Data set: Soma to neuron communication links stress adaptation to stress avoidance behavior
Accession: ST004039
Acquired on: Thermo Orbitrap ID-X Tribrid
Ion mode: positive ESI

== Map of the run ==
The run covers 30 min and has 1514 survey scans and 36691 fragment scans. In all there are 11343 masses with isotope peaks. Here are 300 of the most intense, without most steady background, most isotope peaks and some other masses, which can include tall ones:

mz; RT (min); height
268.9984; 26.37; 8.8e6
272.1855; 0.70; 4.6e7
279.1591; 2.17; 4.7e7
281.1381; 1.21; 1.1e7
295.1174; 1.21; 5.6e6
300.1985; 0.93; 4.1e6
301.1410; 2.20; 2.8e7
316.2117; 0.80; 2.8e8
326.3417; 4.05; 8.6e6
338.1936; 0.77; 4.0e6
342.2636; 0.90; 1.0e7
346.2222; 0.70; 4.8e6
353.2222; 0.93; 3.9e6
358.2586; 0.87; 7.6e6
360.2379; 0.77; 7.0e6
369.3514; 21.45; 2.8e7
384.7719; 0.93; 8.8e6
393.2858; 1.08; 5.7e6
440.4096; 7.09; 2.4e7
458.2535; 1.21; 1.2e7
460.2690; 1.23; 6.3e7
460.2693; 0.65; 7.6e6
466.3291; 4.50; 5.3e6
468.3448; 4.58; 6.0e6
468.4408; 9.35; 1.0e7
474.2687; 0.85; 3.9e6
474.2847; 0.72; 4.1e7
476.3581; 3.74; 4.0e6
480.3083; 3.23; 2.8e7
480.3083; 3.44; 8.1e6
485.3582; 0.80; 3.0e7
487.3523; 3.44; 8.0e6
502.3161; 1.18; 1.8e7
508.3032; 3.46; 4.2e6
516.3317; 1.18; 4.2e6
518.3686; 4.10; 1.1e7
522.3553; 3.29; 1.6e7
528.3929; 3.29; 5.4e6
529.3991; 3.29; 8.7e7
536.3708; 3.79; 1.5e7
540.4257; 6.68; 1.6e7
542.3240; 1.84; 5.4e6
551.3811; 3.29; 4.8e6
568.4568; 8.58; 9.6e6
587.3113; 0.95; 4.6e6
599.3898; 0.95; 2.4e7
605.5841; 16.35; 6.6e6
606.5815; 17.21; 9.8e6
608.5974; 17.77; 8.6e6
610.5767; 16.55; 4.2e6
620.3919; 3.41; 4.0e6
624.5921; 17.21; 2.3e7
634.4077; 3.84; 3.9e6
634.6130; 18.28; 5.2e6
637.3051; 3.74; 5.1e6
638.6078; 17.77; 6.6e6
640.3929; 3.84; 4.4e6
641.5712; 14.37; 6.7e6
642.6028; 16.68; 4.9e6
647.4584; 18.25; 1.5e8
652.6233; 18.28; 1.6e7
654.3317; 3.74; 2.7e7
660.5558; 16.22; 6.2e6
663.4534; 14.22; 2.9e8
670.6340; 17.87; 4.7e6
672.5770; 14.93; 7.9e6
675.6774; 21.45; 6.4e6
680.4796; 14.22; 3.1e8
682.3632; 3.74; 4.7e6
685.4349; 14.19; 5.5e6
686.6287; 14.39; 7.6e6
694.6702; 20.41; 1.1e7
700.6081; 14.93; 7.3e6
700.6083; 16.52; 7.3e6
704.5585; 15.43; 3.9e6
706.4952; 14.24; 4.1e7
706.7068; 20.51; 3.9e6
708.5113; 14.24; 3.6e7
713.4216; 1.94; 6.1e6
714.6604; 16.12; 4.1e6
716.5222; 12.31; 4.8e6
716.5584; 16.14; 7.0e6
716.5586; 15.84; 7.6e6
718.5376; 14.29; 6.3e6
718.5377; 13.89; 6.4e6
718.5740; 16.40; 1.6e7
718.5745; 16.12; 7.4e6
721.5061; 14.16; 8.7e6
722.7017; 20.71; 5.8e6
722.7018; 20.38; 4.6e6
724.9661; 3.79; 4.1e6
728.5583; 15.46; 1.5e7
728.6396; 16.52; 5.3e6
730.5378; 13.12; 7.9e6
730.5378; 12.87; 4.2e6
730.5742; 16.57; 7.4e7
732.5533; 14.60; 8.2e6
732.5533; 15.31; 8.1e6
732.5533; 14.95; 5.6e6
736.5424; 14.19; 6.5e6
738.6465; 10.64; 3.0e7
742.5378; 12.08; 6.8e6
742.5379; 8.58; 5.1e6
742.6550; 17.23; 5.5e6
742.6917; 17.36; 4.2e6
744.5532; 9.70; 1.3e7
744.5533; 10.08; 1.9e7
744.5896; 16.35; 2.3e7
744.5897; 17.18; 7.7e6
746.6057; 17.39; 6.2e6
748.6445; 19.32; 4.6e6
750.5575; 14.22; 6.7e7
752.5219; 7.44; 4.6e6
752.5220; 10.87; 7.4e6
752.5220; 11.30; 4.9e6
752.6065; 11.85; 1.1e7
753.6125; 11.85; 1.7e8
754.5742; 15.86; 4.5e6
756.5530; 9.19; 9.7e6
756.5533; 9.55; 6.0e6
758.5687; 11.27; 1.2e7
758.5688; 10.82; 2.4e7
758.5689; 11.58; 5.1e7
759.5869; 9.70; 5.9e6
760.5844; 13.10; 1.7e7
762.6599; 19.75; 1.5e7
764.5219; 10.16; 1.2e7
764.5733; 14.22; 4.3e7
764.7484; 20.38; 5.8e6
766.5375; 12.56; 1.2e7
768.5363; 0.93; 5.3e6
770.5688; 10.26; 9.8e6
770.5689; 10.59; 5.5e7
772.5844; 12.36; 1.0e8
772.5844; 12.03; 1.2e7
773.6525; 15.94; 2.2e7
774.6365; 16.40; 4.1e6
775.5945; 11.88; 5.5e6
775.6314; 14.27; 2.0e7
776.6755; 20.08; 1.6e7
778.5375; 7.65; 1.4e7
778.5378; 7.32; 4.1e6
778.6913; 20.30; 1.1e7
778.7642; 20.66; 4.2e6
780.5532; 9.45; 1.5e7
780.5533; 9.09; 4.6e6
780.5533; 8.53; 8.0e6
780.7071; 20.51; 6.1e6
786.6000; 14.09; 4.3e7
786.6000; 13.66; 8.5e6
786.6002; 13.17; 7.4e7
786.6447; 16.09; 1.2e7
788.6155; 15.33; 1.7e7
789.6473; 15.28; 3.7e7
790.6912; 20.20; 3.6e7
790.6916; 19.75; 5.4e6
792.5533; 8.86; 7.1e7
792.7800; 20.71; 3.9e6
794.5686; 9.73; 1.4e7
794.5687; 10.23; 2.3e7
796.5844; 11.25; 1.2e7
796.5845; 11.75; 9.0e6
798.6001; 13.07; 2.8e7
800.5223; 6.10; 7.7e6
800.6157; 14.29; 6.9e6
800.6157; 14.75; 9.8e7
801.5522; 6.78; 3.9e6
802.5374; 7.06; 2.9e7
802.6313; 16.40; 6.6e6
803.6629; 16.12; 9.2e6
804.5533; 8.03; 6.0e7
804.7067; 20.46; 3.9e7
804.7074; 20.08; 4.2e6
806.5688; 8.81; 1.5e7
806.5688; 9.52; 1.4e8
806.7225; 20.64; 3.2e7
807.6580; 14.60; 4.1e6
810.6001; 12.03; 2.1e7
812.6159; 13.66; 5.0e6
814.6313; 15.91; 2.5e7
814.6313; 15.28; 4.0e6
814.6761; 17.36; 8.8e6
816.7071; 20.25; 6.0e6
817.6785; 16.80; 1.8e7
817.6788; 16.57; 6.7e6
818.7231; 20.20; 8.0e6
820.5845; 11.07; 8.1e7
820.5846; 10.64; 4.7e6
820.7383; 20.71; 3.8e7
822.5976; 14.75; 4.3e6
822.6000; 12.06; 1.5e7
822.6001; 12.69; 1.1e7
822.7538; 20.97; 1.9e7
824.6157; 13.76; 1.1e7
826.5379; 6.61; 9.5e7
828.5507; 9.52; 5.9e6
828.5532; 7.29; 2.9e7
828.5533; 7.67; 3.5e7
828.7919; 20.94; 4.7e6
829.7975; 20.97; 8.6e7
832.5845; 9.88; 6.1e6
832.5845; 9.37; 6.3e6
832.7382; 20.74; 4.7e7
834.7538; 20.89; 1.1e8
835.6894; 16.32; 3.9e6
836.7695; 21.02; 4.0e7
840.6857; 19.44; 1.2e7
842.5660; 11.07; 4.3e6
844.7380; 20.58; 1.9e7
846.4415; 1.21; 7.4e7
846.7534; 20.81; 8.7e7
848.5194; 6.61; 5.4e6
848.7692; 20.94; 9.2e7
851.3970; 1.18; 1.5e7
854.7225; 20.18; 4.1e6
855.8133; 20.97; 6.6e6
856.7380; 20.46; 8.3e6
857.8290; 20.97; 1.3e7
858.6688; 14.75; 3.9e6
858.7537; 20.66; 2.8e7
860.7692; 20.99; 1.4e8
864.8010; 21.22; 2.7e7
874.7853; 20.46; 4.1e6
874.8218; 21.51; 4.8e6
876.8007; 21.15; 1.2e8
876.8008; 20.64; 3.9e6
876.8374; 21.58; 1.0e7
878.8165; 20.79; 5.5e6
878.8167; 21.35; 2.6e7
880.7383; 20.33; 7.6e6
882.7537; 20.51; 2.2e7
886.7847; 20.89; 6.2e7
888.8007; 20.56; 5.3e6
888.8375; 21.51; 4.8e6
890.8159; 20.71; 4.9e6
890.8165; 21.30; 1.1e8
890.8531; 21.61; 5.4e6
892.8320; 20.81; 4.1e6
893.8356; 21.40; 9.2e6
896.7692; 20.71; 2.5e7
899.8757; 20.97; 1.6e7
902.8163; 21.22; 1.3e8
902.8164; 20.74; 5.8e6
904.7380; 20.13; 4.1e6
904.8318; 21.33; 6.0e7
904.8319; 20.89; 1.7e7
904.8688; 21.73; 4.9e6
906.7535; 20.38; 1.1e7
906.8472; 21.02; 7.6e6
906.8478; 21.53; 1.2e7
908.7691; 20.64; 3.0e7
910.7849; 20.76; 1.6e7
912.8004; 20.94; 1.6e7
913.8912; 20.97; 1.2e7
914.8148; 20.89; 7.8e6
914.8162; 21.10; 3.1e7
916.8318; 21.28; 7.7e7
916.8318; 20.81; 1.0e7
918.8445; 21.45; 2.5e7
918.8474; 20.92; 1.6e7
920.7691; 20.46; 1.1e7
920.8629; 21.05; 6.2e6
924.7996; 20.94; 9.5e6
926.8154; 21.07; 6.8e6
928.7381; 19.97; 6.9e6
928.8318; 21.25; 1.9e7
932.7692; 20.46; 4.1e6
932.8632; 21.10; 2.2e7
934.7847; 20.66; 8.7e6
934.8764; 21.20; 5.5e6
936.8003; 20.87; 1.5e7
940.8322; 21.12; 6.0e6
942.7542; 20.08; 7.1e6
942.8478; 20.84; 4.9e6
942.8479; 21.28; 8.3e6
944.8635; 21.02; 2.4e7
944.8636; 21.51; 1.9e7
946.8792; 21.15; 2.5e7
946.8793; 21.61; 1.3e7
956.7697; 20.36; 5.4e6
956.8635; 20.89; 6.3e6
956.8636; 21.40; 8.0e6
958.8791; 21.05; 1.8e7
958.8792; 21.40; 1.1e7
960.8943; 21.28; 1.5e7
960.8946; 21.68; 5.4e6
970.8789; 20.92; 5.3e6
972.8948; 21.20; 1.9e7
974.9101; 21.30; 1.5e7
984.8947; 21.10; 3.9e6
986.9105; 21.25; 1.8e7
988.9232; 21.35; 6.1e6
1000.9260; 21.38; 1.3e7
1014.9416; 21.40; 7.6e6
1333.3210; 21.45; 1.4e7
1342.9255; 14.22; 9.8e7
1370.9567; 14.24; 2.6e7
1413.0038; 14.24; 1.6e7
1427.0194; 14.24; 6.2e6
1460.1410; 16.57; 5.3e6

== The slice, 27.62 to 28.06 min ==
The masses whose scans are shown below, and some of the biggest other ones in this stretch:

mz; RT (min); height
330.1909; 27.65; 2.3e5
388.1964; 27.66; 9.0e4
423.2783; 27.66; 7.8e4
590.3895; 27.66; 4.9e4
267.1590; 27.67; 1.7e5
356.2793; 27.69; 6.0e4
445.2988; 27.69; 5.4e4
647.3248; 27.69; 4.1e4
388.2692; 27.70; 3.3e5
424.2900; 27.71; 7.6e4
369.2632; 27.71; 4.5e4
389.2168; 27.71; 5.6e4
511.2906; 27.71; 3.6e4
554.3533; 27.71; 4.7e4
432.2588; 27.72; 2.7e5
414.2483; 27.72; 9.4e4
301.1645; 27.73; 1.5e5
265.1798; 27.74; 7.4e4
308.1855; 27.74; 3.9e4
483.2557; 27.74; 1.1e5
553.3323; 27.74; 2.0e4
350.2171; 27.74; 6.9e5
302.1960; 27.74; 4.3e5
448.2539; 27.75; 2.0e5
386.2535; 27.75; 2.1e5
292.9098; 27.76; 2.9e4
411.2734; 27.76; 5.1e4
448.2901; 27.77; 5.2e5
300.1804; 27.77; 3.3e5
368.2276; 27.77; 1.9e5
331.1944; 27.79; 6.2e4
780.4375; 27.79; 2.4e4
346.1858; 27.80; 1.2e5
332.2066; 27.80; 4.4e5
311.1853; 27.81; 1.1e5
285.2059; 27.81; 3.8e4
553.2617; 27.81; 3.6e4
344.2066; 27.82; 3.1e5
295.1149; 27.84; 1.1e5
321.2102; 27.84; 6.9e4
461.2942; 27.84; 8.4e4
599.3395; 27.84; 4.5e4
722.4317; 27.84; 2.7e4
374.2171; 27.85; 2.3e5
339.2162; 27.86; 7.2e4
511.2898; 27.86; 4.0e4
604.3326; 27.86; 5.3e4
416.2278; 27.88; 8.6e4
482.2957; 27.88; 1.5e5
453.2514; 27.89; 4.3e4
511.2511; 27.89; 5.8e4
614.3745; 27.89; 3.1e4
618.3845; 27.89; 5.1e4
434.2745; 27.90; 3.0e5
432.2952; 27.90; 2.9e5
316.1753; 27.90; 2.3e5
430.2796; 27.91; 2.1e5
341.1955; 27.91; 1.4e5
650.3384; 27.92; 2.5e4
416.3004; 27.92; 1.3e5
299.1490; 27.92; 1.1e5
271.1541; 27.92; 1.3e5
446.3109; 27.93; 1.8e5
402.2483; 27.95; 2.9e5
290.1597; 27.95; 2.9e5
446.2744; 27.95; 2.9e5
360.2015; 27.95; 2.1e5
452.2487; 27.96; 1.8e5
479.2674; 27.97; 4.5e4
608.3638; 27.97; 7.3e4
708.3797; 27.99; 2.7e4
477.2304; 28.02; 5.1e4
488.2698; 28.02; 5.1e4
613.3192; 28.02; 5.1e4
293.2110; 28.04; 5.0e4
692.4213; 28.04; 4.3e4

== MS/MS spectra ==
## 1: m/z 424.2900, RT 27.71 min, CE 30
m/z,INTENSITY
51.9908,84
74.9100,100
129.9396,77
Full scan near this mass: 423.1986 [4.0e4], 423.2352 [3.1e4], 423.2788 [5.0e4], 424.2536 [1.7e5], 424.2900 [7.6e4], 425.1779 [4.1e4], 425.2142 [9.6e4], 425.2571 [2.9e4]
Best ion formula, uncertain: C20H42NO8+. This ion alone may not settle the call. Some main peaks are unassigned, so the spectrum may be mixed. The spectrum may be mixed.

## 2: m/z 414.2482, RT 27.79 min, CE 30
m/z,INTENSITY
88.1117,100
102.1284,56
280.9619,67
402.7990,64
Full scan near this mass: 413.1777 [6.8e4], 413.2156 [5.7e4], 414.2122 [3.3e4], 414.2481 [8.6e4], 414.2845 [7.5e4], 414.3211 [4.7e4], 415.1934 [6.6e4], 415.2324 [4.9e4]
Best ion formula, uncertain: C21H36NO7+. This ion alone may not settle the call. Estimated probability 0.58. The spectrum may be mixed.
Peaks: 102.1284 C6H16N+; 88.1117 C5H14N+

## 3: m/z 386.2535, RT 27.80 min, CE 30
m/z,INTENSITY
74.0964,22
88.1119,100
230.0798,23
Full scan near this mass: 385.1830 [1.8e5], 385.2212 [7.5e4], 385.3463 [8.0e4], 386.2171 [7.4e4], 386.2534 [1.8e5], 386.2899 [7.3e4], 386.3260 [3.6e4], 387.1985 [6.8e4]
Best ion formula, uncertain: C20H36NO6+. A better scan would help confirm this. Estimated probability 0.76. The spectrum may be mixed.

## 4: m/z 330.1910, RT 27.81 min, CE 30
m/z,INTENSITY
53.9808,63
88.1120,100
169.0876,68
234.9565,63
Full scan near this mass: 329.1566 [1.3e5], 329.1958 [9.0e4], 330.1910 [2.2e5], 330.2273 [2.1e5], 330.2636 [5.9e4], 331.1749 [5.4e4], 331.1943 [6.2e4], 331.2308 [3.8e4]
Best ion formula, uncertain: C16H28NO6+. A better scan would help confirm this. Estimated probability 0.83. The spectrum may be mixed.
Peaks: 169.0876 C12H11N+•; 88.1120 C5H14N+

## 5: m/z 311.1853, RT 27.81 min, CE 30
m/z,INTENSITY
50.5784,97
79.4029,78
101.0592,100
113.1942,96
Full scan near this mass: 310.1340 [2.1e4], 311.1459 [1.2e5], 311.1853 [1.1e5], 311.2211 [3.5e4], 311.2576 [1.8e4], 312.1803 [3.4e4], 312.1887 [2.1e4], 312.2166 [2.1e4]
Best ion formula, uncertain: C17H27O5+. This ion alone may not settle the call. Some main peaks are unassigned, so the spectrum may be mixed. The spectrum may be mixed.

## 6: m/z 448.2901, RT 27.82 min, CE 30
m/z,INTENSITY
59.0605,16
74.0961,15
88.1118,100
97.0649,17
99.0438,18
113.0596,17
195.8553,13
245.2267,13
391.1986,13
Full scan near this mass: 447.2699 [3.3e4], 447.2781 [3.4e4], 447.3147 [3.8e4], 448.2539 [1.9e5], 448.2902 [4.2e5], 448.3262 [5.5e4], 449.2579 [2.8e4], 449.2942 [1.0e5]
Best ion formula, uncertain: C22H42NO8+. Estimated probability 0.51.
Peaks: 245.2267 C18H29+; 113.0596 C6H9O2+; 99.0438 C5H7O2+; 97.0649 C6H9O+; 88.1118 C5H14N+; 74.0961 C4H12N+

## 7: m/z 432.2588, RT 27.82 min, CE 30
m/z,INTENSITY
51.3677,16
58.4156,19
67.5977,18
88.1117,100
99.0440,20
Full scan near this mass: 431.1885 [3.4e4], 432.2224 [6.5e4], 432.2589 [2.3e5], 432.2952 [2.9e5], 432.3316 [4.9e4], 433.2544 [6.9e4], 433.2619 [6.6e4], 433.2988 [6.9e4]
Best ion formula, uncertain: C21H38NO8+. A better scan would help confirm this. Estimated probability 0.79. The spectrum may be mixed.
Peaks: 99.0440 C5H7O2+; 88.1117 C5H14N+

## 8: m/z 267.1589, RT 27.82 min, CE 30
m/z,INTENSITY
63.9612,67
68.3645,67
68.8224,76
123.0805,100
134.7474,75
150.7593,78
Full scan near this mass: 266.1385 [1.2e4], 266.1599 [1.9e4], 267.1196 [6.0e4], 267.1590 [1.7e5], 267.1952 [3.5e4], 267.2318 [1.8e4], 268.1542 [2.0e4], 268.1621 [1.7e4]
Best ion formula, uncertain: C15H23O4+. A better scan would help confirm this. Some main peaks are unassigned, so the spectrum may be mixed.

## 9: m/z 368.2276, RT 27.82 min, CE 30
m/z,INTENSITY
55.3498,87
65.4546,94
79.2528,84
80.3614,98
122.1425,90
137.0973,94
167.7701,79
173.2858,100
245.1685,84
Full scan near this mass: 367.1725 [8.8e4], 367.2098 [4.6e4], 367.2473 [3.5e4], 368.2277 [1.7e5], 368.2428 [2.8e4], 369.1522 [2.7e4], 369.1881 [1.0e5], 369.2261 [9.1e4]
Best ion formula, uncertain: C16H34NO8+. This ion alone may not settle the call. Some main peaks are unassigned, so the spectrum may be mixed.

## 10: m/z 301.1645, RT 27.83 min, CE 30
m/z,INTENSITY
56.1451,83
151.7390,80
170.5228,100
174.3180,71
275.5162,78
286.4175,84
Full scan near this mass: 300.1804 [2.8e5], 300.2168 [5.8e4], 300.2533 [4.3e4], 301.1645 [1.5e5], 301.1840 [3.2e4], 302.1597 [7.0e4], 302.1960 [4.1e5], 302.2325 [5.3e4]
Composition C15H25O6+; not identified further. This ion alone may not settle the call. Some main peaks are unassigned, so the spectrum may be mixed.

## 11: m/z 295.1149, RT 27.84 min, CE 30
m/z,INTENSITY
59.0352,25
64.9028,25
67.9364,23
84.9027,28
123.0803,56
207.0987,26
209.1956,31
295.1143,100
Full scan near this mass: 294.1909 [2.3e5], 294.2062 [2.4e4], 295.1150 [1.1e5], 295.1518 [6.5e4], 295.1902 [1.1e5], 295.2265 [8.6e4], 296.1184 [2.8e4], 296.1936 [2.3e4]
Composition C13H20NaO6+; not identified further. This ion alone may not settle the call. The spectrum may be mixed.

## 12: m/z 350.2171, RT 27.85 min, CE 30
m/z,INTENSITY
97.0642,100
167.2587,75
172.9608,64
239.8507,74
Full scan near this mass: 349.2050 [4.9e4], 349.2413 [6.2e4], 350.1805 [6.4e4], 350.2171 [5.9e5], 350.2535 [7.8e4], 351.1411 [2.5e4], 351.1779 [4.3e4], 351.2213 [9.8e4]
Best ion formula, uncertain: C16H32NO7+. Some main peaks are unassigned, so the spectrum may be mixed.

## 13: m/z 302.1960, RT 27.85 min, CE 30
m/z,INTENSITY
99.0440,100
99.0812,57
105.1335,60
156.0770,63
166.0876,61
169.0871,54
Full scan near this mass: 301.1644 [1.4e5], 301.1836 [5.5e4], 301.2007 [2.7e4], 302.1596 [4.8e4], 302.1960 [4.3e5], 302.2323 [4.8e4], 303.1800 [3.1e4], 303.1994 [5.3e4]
Ion C15H28NO5+, likely [M+NH4]+ of C15H24O5; structure open. A better scan would help confirm this. Estimated probability 0.91.
Peaks: 99.0812 C6H11O+; 99.0440 C5H7O2+

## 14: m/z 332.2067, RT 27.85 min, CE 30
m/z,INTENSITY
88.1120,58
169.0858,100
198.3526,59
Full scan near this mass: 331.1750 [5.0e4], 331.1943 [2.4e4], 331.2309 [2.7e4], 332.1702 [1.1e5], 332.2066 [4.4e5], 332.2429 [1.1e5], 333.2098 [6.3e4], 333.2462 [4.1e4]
Best ion formula, uncertain: C16H30NO6+. A better scan would help confirm this. Estimated probability 0.83.
Peaks: 169.0858 C9H13O3+ loss of C7H17NO3; 88.1120 C5H14N+

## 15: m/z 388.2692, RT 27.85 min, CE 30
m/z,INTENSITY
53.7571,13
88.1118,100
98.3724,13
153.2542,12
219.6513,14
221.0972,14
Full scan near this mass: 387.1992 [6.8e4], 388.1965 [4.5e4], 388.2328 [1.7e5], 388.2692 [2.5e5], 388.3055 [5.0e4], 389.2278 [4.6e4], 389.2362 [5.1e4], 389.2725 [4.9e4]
Best ion formula, uncertain: C20H38NO6+. A better scan would help confirm this. Estimated probability 0.88. The spectrum may be mixed.
Peaks: 88.1118 C5H14N+

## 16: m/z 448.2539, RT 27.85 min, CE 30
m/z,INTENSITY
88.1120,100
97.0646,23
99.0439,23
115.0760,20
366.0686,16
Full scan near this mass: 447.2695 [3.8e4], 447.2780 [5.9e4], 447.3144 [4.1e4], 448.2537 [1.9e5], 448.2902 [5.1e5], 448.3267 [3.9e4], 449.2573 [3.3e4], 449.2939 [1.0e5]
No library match. No confident formula. By mass alone: 99.0439 C5H7O2+, 97.0646 C6H9O+, 88.1120 C5H14N+. The spectrum may be mixed.

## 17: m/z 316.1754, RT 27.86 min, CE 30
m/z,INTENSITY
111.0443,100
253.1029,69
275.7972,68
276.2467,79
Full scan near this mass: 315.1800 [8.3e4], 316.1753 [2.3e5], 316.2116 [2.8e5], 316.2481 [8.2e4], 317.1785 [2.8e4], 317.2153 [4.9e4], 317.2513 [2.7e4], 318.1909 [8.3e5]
Best ion formula, uncertain: C15H26NO6+. The spectrum may be mixed.

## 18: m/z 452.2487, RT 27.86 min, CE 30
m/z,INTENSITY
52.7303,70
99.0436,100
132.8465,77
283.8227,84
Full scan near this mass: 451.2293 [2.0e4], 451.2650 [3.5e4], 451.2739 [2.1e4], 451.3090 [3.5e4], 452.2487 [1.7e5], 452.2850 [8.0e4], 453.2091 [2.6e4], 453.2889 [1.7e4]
Best ion formula, uncertain: C20H38NO10+. This ion alone may not settle the call. Some main peaks are unassigned, so the spectrum may be mixed.

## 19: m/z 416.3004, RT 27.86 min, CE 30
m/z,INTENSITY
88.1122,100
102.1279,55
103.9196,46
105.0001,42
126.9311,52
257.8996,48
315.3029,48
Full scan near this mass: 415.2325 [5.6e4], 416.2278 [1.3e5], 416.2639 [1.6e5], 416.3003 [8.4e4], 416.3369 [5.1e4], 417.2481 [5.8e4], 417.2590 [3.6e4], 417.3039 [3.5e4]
Best ion formula, uncertain: C22H42NO6+. A better scan would help confirm this. Some main peaks are unassigned, so the spectrum may be mixed. The spectrum may be mixed.

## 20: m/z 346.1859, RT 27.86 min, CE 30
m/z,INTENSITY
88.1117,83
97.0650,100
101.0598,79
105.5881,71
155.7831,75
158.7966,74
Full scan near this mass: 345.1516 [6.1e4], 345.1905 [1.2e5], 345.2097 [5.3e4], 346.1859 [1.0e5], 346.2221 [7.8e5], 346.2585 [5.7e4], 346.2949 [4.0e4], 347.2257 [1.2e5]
Best ion formula, uncertain: C16H28NO7+. Estimated probability 0.88. The spectrum may be mixed.
Peaks: 101.0598 C5H9O2+; 97.0650 C6H9O+; 88.1117 C5H14N+

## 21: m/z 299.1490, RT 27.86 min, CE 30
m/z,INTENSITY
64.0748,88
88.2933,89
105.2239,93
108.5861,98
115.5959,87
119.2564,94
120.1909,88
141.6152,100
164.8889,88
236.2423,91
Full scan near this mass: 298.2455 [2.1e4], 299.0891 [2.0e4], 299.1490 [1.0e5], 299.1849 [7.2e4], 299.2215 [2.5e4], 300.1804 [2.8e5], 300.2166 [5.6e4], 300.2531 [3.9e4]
Best ion formula, uncertain: C15H23O6+. This ion alone may not settle the call. Some main peaks are unassigned, so the spectrum may be mixed. The spectrum may be mixed.

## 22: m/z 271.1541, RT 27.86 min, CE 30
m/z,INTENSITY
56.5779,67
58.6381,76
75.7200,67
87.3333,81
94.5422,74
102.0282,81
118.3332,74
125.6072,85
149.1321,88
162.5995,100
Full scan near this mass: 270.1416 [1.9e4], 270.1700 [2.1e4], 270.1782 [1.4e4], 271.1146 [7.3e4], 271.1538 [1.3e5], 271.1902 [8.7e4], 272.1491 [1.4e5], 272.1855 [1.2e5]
Best ion formula, uncertain: C14H23O5+. This ion alone may not settle the call. Some main peaks are unassigned, so the spectrum may be mixed. The spectrum may be mixed.

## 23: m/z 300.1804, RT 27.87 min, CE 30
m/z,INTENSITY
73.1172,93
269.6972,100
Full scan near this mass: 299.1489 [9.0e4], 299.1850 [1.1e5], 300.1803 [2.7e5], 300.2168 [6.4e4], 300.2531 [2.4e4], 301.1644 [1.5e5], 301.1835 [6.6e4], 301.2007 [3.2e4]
Best ion formula, uncertain: C15H26NO5+. A better scan would help confirm this. Some main peaks are unassigned, so the spectrum may be mixed.

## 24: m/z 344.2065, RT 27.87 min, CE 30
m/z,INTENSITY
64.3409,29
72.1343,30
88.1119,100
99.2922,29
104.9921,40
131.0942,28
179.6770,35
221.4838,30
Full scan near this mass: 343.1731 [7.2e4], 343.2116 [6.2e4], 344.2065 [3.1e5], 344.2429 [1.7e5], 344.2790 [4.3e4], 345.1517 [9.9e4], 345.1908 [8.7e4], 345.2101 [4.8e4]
Best ion formula, uncertain: C17H30NO6+. A better scan would help confirm this. Some main peaks are unassigned, so the spectrum may be mixed.

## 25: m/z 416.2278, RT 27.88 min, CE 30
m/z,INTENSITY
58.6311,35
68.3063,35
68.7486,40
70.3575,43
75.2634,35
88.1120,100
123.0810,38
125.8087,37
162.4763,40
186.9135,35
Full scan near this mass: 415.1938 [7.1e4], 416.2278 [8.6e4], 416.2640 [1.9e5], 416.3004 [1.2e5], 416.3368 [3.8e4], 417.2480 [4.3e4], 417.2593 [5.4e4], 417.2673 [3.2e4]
Best ion formula, uncertain: C20H34NO8+. This ion alone may not settle the call. Some main peaks are unassigned, so the spectrum may be mixed. The spectrum may be mixed.

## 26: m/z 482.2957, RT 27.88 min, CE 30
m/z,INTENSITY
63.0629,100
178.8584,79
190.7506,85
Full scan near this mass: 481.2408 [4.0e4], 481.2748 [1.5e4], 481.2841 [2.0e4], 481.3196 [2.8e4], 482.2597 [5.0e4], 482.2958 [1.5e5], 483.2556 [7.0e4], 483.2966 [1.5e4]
Best ion formula, uncertain: C22H44NO10+. This ion alone may not settle the call. Some main peaks are unassigned, so the spectrum may be mixed.

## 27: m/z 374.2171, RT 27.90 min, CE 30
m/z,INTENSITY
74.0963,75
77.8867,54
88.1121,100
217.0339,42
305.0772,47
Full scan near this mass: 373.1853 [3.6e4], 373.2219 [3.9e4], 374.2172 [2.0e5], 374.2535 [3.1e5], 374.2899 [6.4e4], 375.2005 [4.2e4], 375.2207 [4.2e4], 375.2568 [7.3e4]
Best ion formula, uncertain: C18H32NO7+. A better scan would help confirm this. Estimated probability 0.87. The spectrum may be mixed.
Peaks: 217.0339 C8H9O7+ loss of C10H23N; 88.1121 C5H14N+; 74.0963 C4H12N+

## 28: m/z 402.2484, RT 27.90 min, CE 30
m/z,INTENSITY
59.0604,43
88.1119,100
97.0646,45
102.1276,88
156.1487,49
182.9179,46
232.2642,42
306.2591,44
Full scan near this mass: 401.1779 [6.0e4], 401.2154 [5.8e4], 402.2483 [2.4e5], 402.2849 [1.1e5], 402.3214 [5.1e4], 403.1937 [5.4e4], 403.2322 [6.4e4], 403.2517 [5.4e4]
Best ion formula, uncertain: C20H36NO7+. This ion alone may not settle the call. Estimated probability 0.85.
Peaks: 102.1276 C6H16N+; 97.0646 C6H9O+; 88.1119 C5H14N+

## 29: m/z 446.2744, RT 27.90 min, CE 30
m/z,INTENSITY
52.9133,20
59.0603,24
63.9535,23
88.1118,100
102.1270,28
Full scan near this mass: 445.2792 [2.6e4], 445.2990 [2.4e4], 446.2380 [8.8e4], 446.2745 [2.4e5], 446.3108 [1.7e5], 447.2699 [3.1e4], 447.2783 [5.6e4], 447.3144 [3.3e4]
Best ion formula, uncertain: C22H40NO8+. This ion alone may not settle the call. Estimated probability 0.72. The spectrum may be mixed.
Peaks: 102.1270 C6H16N+; 88.1118 C5H14N+

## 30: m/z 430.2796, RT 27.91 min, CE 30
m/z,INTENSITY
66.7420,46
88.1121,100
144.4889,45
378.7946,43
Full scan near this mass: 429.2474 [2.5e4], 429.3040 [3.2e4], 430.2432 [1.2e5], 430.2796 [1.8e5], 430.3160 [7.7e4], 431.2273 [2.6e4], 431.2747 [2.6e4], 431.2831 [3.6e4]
Best ion formula, uncertain: C22H40NO7+. This ion alone may not settle the call. Some main peaks are unassigned, so the spectrum may be mixed. The spectrum may be mixed.

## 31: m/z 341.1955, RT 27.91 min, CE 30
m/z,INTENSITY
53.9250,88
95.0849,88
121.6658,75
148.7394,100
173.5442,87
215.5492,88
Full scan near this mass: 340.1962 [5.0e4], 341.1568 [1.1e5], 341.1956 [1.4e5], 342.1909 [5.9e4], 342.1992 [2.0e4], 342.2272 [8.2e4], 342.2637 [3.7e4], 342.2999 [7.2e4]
Best ion formula, uncertain: C18H29O6+. This ion alone may not settle the call. Some main peaks are unassigned, so the spectrum may be mixed. The spectrum may be mixed.

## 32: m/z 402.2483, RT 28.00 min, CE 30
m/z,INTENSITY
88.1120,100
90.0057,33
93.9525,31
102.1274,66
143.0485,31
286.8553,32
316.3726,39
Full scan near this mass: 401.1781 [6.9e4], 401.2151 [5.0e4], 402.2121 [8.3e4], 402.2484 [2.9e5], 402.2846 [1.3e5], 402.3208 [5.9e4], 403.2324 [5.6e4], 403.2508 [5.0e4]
Best ion formula, uncertain: C20H36NO7+. A better scan would help confirm this. Estimated probability 0.74. The spectrum may be mixed.
Peaks: 143.0485 C10H7O+; 102.1274 C6H16N+; 88.1120 C5H14N+

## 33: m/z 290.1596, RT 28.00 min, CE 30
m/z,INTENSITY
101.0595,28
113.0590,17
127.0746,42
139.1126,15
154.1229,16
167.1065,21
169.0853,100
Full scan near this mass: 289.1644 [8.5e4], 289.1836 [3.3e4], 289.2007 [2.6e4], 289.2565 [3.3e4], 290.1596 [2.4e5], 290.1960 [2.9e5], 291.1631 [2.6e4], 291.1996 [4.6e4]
Ion C13H24NO6+, likely [M+NH4]+ of C13H20O6; structure open. Estimated probability 0.82. The spectrum may be mixed.
Peaks: 169.0853 C9H13O3+ loss of C4H11NO3; 167.1065 C10H15O2+ loss of C3H9NO4; 154.1229 C9H16NO+ loss of C4H8O5; 127.0746 C7H11O2+ loss of C6H13NO4; 113.0590 C6H9O2+ loss of C7H15NO4; 101.0595 C5H9O2+ loss of C8H15NO4

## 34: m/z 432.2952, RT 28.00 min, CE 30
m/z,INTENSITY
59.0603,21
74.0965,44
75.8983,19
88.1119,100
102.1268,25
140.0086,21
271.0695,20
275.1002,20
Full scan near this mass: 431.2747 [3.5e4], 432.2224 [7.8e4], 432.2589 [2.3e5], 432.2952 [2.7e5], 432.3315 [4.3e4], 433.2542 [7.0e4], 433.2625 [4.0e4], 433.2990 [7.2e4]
Best ion formula, uncertain: C22H42NO7+. Estimated probability 0.72. The spectrum may be mixed.
Peaks: 102.1268 C6H16N+; 88.1119 C5H14N+; 74.0965 C4H12N+
Ranked candidates for C22H38O7 [M+NH4]+: 0.14 Ascorbyl palmitate, CCCCCCCCCCCCCCCC(=O)OCC(O)C1OC(=O)C(O)=C1O; 0.86 none of these

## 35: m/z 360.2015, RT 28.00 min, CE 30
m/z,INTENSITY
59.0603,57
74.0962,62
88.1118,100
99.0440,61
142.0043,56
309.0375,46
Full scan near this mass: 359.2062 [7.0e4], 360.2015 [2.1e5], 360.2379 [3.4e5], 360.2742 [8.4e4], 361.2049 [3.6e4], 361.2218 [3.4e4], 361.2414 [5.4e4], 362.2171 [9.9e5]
Best ion formula, uncertain: C17H30NO7+. Estimated probability 0.53. The spectrum may be mixed.
Peaks: 99.0440 C5H7O2+; 88.1118 C5H14N+; 74.0962 C4H12N+

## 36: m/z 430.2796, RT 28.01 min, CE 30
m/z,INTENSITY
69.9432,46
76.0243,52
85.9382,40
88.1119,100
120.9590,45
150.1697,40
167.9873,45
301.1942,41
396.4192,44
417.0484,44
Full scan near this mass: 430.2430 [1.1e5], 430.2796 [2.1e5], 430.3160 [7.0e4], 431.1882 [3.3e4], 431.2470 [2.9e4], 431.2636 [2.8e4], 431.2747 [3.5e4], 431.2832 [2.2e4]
Best ion formula, uncertain: C22H40NO7+. This ion alone may not settle the call. Some main peaks are unassigned, so the spectrum may be mixed. The spectrum may be mixed.

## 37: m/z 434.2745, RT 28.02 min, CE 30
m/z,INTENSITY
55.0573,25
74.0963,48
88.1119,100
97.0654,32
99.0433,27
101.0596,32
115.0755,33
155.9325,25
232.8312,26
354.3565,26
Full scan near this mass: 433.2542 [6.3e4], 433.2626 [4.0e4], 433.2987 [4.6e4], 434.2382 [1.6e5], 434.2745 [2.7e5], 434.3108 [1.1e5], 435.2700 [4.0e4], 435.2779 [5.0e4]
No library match. Ranked ion formulas (unconfirmed): C21H40NO8+, score 0.60. Under C21H40NO8+: fragments: 115.0755 C6H11O2+, 101.0596 C5H9O2+, 99.0433 C5H7O2+, 97.0654 C6H9O+. The spectrum may be mixed.

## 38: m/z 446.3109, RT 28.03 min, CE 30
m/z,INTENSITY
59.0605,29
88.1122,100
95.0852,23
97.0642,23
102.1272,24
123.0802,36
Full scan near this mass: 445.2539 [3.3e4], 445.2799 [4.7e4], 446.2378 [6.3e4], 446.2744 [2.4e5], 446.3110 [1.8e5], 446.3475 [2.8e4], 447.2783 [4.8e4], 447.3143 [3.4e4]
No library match. No confident formula. By mass alone: 123.0802 C8H11O+, 102.1272 C6H16N+, 97.0642 C6H9O+, 95.0852 C7H11+, 88.1122 C5H14N+, 59.0605 C2H7N2+. The spectrum may be mixed.

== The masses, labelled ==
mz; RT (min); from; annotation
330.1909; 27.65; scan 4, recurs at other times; tentatively C16H28NO6+ (the spectrum may be mixed) (perhaps background, or a peak's tail)
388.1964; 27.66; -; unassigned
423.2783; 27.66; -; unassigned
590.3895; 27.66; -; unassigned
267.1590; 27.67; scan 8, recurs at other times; tentatively C15H23O4+ (the spectrum may be mixed) (perhaps background, or a peak's tail)
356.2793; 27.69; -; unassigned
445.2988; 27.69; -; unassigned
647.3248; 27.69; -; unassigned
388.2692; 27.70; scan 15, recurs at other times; tentatively C20H38NO6+ (the spectrum may be mixed) (perhaps background, or a peak's tail)
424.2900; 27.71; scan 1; tentatively C20H42NO8+ (the spectrum may be mixed)
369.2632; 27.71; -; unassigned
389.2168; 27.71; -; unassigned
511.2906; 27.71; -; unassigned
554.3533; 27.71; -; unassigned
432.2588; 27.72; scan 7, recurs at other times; tentatively C21H38NO8+ (the spectrum may be mixed) (perhaps background, or a peak's tail)
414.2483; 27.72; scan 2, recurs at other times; tentatively C21H36NO7+ (the spectrum may be mixed) (perhaps background, or a peak's tail)
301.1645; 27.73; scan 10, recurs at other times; probably C15H25O6+ (the spectrum may be mixed) (perhaps background, or a peak's tail)
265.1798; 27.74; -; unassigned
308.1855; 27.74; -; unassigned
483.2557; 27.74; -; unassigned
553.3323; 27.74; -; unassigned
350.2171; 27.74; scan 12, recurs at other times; tentatively C16H32NO7+ (the spectrum may be mixed) (perhaps background, or a peak's tail)
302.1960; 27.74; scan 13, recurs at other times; probably C15H24O5 [M+NH4]+ (perhaps background, or a peak's tail)
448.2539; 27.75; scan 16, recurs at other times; unassigned (perhaps background, or a peak's tail)
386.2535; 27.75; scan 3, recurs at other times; tentatively C20H36NO6+ (the spectrum may be mixed) (perhaps background, or a peak's tail)
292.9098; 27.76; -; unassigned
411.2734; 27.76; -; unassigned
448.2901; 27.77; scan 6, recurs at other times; tentatively C22H42NO8+ (perhaps background, or a peak's tail)
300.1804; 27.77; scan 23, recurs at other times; tentatively C15H26NO5+ (the spectrum may be mixed) (perhaps background, or a peak's tail)
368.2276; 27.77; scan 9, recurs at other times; tentatively C16H34NO8+ (the spectrum may be mixed) (perhaps background, or a peak's tail)
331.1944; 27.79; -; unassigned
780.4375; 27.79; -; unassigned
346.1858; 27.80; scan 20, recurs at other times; tentatively C16H28NO7+ (the spectrum may be mixed) (perhaps background, or a peak's tail)
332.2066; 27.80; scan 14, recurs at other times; tentatively C16H30NO6+ (perhaps background, or a peak's tail)
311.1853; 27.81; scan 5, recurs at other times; tentatively C17H27O5+ (the spectrum may be mixed) (perhaps background, or a peak's tail)
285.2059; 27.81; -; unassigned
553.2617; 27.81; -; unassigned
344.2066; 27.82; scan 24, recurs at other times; tentatively C17H30NO6+ (the spectrum may be mixed) (perhaps background, or a peak's tail)
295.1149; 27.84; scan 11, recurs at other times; probably C13H20NaO6+ (the spectrum may be mixed) (perhaps background, or a peak's tail)
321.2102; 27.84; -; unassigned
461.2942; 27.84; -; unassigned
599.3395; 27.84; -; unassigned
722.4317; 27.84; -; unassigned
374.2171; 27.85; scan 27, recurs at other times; tentatively C18H32NO7+ (the spectrum may be mixed) (perhaps background, or a peak's tail)
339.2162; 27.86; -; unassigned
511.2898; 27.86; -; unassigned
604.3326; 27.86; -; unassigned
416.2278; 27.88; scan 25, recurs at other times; tentatively C20H34NO8+ (the spectrum may be mixed) (perhaps background, or a peak's tail)
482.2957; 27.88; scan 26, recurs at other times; tentatively C22H44NO10+ (the spectrum may be mixed) (perhaps background, or a peak's tail)
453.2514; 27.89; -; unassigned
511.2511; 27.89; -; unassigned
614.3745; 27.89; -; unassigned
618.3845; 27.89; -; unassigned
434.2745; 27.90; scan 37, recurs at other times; unassigned (perhaps background, or a peak's tail)
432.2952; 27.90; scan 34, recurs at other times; tentatively C22H42NO7+ (the spectrum may be mixed) (perhaps background, or a peak's tail)
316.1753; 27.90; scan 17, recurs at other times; tentatively C15H26NO6+ (the spectrum may be mixed) (perhaps background, or a peak's tail)
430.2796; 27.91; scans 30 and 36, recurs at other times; tentatively C22H40NO7+ (the spectrum may be mixed) (perhaps background, or a peak's tail)
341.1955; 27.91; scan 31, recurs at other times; tentatively C18H29O6+ (the spectrum may be mixed) (perhaps background, or a peak's tail)
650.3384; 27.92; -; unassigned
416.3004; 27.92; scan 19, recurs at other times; tentatively C22H42NO6+ (the spectrum may be mixed) (perhaps background, or a peak's tail)
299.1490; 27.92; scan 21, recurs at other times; tentatively C15H23O6+ (the spectrum may be mixed) (perhaps background, or a peak's tail)
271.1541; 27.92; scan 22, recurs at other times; tentatively C14H23O5+ (the spectrum may be mixed) (perhaps background, or a peak's tail)
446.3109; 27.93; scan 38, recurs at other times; unassigned (perhaps background, or a peak's tail)
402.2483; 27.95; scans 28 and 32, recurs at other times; tentatively C20H36NO7+ (perhaps background, or a peak's tail)
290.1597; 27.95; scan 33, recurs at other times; probably C13H20O6 [M+NH4]+ (the spectrum may be mixed) (perhaps background, or a peak's tail)
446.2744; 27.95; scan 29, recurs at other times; tentatively C22H40NO8+ (the spectrum may be mixed) (perhaps background, or a peak's tail)
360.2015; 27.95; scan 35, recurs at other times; tentatively C17H30NO7+ (the spectrum may be mixed) (perhaps background, or a peak's tail)
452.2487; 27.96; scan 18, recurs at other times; tentatively C20H38NO10+ (the spectrum may be mixed) (perhaps background, or a peak's tail)
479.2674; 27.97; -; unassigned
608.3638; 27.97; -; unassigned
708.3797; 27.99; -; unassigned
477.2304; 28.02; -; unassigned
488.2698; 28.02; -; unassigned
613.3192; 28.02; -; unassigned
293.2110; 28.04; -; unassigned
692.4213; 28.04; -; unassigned